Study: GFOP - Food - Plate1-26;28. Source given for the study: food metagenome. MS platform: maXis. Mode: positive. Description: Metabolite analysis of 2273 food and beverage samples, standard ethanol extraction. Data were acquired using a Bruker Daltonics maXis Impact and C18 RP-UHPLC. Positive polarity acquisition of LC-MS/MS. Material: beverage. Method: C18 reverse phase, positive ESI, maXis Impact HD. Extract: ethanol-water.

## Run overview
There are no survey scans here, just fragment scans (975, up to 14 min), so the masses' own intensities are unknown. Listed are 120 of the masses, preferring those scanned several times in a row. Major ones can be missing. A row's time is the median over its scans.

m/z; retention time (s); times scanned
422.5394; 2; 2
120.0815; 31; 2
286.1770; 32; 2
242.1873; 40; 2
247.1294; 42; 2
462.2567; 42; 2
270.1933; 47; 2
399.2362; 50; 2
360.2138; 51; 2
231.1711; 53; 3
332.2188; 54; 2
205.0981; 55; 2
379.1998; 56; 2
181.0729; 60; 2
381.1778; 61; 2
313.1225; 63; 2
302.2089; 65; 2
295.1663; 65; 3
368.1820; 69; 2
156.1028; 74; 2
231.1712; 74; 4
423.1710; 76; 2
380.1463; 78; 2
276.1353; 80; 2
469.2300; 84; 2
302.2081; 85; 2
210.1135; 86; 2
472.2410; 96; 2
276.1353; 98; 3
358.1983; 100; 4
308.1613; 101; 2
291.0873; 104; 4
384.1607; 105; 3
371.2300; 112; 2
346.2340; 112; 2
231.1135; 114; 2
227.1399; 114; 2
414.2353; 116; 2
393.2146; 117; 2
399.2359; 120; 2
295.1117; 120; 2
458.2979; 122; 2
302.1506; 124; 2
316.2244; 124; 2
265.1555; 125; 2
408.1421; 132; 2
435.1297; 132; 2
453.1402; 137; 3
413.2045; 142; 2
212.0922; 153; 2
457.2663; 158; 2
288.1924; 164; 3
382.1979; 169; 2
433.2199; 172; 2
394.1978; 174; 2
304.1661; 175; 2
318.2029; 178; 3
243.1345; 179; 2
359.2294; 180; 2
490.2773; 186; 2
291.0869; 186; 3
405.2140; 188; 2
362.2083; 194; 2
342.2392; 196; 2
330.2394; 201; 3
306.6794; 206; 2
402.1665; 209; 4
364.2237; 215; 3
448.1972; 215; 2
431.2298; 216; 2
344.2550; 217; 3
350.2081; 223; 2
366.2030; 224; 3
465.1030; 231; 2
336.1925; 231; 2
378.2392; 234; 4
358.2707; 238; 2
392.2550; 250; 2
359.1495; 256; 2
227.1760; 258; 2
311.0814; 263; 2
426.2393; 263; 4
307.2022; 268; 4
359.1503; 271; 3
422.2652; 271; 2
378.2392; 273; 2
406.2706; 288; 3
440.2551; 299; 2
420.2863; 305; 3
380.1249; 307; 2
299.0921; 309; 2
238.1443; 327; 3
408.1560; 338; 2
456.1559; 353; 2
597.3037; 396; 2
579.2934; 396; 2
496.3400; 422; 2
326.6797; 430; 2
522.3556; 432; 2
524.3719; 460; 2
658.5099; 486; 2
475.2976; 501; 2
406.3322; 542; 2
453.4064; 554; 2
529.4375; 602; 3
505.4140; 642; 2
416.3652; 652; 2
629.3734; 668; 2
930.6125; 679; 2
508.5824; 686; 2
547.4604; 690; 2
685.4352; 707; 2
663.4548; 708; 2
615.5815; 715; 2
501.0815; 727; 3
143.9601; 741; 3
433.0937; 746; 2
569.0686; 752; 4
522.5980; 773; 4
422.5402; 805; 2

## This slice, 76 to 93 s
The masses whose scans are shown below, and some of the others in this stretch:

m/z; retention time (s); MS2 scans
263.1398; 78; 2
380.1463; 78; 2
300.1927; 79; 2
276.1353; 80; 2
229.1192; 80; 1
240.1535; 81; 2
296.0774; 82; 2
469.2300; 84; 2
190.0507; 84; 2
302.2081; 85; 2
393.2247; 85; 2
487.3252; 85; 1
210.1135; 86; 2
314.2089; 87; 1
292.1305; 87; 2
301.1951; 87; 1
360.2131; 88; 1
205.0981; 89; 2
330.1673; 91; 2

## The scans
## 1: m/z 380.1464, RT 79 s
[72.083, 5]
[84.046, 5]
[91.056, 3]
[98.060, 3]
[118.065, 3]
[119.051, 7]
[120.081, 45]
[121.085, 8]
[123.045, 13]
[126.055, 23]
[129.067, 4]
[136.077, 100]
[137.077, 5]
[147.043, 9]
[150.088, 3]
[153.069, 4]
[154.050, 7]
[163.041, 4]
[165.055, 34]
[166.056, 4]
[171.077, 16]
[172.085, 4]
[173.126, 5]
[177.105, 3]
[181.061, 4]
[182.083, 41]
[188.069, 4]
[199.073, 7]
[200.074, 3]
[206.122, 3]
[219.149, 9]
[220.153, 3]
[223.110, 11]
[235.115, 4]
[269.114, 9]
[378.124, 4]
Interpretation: Ion formula C17H22N3O7+; adduct and structure open. Likely class: Carboxylic acids and derivatives.
Possible structures for C17H23N3O8 [M+H-H2O]+ (probability):
  Glu-Ser-Tyr, NC(CCC(=O)O)C(=O)NC(CO)C(=O)NC(Cc1ccc(O)cc1)C(=O)O: 0.18
  none of these: 0.82

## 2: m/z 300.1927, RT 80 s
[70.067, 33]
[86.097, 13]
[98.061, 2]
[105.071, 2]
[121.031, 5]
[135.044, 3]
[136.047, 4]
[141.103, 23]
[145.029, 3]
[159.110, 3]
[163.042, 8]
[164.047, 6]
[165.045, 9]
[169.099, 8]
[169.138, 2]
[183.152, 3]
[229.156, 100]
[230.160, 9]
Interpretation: Likely formula C14H25N3O4 ([M+H]+, ion C14H26N3O4+).
Possible structures for C14H25N3O4 [M+H]+ (probability):
  Ala-Pro-Ile, CCC(C)C(NC(=O)C1CCCN1C(=O)C(C)N)C(=O)O: 0.48
  Ala-Pro-Leu, CC(C)CC(NC(=O)C1CCCN1C(=O)C(C)N)C(=O)O: 0.12
  none of these: 0.40

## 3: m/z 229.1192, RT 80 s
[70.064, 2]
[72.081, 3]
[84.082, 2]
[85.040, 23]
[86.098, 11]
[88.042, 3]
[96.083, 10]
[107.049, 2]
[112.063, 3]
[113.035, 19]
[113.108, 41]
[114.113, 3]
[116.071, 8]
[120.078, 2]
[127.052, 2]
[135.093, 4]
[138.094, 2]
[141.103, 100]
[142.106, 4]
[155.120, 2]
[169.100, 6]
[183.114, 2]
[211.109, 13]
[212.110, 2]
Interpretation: Likely formula C10H16N2O4 ([M+H]+, ion C10H17N2O4+).
Possible structures for C10H16N2O4 [M+H]+ (probability):
  2-(5-butan-2-yl-3,6-dioxopiperazin-2-yl)acetic acid, CCC(C)C1NC(=O)C(CC(=O)O)NC1=O (in silico): 0.10
  CC(C)CC1NC(=O)C(CC(=O)O)NC1=O: 0.09
  none of these: 0.81

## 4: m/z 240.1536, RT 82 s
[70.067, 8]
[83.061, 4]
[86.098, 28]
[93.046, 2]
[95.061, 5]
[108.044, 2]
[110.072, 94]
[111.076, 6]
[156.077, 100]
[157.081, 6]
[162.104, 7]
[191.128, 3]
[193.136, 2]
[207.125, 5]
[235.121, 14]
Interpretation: Small ions: 95.061 C5H7N2+, 86.098 C5H12N+.

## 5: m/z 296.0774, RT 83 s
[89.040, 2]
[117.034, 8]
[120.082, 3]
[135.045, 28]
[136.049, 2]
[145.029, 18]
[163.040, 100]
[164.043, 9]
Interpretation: Ion formula C13H14NO7+; adduct and structure open.

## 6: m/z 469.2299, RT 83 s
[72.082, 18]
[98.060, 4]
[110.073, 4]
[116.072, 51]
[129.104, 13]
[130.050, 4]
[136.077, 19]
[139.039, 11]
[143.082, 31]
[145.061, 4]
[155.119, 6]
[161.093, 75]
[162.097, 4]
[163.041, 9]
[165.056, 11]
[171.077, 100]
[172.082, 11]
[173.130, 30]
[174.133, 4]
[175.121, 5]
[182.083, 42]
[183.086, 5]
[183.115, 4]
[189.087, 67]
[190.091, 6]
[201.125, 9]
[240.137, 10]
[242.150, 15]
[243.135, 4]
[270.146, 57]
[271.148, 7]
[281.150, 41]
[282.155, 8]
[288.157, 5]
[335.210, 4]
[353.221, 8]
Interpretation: Likely formula C21H32N4O8 ([M+H]+, ion C21H33N4O8+).
Possible structures for C21H32N4O8 [M+H]+ (probability):
  CC(C)C(NC(=O)C(NC(=O)C(N)CO)C(C)O)C(=O)NC(Cc1ccc(O)cc1)C(=O)O (in silico): 0.19
  none of these: 0.81

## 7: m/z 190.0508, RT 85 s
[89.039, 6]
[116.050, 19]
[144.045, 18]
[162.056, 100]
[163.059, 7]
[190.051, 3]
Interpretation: Kynurenic acid, C10H7NO3, [M+H]+, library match (level 2). SMILES O=C(O)c1cc(=O)c2ccccc2[nH]1 Could also be 1-oxo-1,2-dihydroisoquinoline-3-carboxylic acid (O=C(O)c1cc2ccccc2c(=O)[nH]1).

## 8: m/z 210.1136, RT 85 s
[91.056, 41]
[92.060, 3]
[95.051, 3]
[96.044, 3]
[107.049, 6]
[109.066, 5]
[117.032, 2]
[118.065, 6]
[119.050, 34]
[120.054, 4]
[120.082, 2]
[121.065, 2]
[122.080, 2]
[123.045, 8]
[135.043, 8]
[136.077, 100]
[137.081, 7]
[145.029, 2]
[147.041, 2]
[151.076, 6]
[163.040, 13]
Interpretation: Tyrosine ethyl ester, CCOC(=O)C(N)Cc1ccc(O)cc1; C11H15NO3, [M+H]+. No standard was run. Likely class: Carboxylic acids and derivatives.
Possible structures for C11H15NO3 [M+H]+ (probability):
  Tyrosine ethyl ester, CCOC(=O)C(N)Cc1ccc(O)cc1: 0.91
  none of these: 0.09

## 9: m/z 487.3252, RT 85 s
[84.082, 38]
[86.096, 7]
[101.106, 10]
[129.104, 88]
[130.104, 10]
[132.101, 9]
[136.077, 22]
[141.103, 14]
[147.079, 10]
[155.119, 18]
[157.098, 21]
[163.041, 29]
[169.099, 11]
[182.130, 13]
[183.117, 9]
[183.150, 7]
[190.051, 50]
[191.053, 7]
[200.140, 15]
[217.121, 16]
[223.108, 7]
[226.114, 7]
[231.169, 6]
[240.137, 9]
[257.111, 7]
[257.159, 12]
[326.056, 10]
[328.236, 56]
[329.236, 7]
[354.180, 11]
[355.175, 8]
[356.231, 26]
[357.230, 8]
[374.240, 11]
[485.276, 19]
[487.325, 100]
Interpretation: Small ions: 155.119 C8H15N2O+, 136.077 C8H10NO+, 84.082 C5H10N+.

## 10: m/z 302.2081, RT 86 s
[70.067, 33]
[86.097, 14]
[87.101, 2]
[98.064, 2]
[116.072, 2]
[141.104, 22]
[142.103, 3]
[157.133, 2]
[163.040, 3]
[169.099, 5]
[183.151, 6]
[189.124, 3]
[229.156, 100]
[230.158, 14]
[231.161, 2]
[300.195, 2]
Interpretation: Likely formula C14H27N3O4 ([M+H]+, ion C14H28N3O4+).

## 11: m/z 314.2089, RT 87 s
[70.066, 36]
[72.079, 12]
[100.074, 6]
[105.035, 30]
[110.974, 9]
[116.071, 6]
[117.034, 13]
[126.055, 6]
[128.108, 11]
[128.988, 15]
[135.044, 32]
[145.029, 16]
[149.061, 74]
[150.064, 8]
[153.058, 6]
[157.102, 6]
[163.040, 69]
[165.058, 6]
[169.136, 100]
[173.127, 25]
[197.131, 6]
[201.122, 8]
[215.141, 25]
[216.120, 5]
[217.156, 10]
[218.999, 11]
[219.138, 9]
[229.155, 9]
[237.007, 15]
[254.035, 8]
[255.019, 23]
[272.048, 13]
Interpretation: Best ion formula, uncertain: C15H28N3O4+. A better scan would help confirm this.

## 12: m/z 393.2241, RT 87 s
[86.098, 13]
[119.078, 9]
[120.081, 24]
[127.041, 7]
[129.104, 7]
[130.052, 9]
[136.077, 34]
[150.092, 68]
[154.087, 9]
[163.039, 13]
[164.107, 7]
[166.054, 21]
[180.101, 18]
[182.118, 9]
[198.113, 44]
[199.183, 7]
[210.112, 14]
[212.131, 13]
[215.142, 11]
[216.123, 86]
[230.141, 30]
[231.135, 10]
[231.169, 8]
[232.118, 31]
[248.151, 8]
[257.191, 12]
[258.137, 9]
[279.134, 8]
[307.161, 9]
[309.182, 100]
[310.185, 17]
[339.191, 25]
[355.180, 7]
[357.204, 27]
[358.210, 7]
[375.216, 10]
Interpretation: Likely formula C17H32N2O8 ([M+H]+, ion C17H33N2O8+).

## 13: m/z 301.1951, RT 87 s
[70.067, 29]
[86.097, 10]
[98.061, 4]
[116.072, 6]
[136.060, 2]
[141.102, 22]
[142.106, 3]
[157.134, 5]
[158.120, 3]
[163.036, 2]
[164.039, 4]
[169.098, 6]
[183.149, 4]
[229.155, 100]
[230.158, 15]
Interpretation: Small ions: 116.072 C5H10NO2+, 86.097 C5H12N+.

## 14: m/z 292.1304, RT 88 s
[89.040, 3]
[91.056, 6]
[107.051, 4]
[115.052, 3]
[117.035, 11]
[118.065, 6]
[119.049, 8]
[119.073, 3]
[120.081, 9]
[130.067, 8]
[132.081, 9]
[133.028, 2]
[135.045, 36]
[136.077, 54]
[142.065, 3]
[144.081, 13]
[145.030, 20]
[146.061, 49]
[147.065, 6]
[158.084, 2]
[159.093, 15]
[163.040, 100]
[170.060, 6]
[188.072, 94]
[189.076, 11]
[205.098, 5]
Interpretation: Likely formula C14H17N3O4 ([M+H]+, ion C14H18N3O4+).
Possible structures for C14H17N3O4 [M+H]+ (probability):
  NC(CO)C(=O)NC(Cc1c[nH]c2ccccc12)C(=O)O: 0.18
  none of these: 0.82

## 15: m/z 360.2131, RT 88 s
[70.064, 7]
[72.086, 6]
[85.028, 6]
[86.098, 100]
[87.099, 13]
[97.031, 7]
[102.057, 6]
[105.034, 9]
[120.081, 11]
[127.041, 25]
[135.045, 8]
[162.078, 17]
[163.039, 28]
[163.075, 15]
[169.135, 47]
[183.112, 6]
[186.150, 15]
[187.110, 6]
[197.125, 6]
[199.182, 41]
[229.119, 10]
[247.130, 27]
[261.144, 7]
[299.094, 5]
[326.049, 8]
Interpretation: Best ion formula, uncertain: C16H30N3O6+.
Possible structures for C16H29N3O6 [M+H]+ (probability):
  Ile-Ile-Asp, CCC(C)C(N)C(=O)NC(C(=O)NC(CC(=O)O)C(=O)O)C(C)CC: 0.07
  Leu-Leu-Asp, CC(C)CC(N)C(=O)NC(CC(C)C)C(=O)NC(CC(=O)O)C(=O)O: 0.07
  Leu-Asp-Leu, CC(C)CC(N)C(=O)NC(CC(=O)O)C(=O)NC(CC(C)C)C(=O)O: 0.07
  Ile-Asp-Ile, CCC(C)C(N)C(=O)NC(CC(=O)O)C(=O)NC(C(=O)O)C(C)CC: 0.06
  Ile-Leu-Asp, CCC(C)C(N)C(=O)NC(CC(C)C)C(=O)NC(CC(=O)O)C(=O)O: 0.05
  none of these: 0.68

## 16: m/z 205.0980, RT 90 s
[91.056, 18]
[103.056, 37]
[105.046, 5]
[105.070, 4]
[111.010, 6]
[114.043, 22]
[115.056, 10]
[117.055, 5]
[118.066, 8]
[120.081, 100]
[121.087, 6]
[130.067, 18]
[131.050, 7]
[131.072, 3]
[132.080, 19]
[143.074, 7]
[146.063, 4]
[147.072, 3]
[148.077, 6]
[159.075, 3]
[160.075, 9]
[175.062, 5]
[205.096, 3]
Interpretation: [M+H]+ of C11H12N2O2; a weak lead is O=C1CNC(=O)C(Cc2ccccc2)N1 or something close to it. A better scan would help confirm this.

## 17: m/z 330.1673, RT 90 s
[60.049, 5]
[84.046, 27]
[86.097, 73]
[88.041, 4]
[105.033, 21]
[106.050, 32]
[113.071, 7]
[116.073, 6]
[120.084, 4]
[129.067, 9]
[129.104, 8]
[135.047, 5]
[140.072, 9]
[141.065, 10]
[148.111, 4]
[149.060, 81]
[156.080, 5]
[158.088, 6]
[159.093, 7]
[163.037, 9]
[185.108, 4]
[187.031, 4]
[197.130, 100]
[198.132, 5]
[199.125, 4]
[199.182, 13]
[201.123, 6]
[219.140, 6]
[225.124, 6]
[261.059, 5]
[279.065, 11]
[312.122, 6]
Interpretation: Likely formula C14H23N3O6 ([M+H]+, ion C14H24N3O6+).
Possible structures (probability):
  CC(C)CC(NC(=O)C1CCC(=O)N1)C(=O)NC(CO)C(=O)O as [M+H]+ (in silico): 0.09
  Glu-Leu-Ser, CC(C)CC(NC(=O)C(N)CCC(=O)O)C(=O)NC(CO)C(=O)O as [M+H-H2O]+: 0.06
  none of these: 0.85

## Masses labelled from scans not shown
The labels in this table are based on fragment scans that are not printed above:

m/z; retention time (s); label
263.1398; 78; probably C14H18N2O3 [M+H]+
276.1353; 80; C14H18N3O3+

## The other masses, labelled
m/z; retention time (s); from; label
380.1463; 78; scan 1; C17H22N3O7+
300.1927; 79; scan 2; probably C14H25N3O4 [M+H]+
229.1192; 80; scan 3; probably C10H16N2O4 [M+H]+
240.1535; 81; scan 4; unlabelled
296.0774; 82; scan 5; C13H14NO7+
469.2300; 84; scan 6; probably C21H32N4O8 [M+H]+
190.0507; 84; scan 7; putatively Kynurenic acid or an isomer, C10H7NO3 [M+H]+
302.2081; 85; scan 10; probably C14H27N3O4 [M+H]+
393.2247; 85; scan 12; probably C17H32N2O8 [M+H]+
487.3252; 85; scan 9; unlabelled
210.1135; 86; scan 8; Tyrosine ethyl ester, C11H15NO3 [M+H]+
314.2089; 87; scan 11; tentatively C15H28N3O4+
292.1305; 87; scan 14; probably C14H17N3O4 [M+H]+
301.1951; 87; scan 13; unlabelled
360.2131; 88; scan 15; tentatively C16H30N3O6+
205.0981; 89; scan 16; tentatively O=C1CNC(=O)C(Cc2ccccc2)N1 or an isomer, C11H12N2O2 [M+H]+
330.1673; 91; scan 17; probably C14H23N3O6 [M+H]+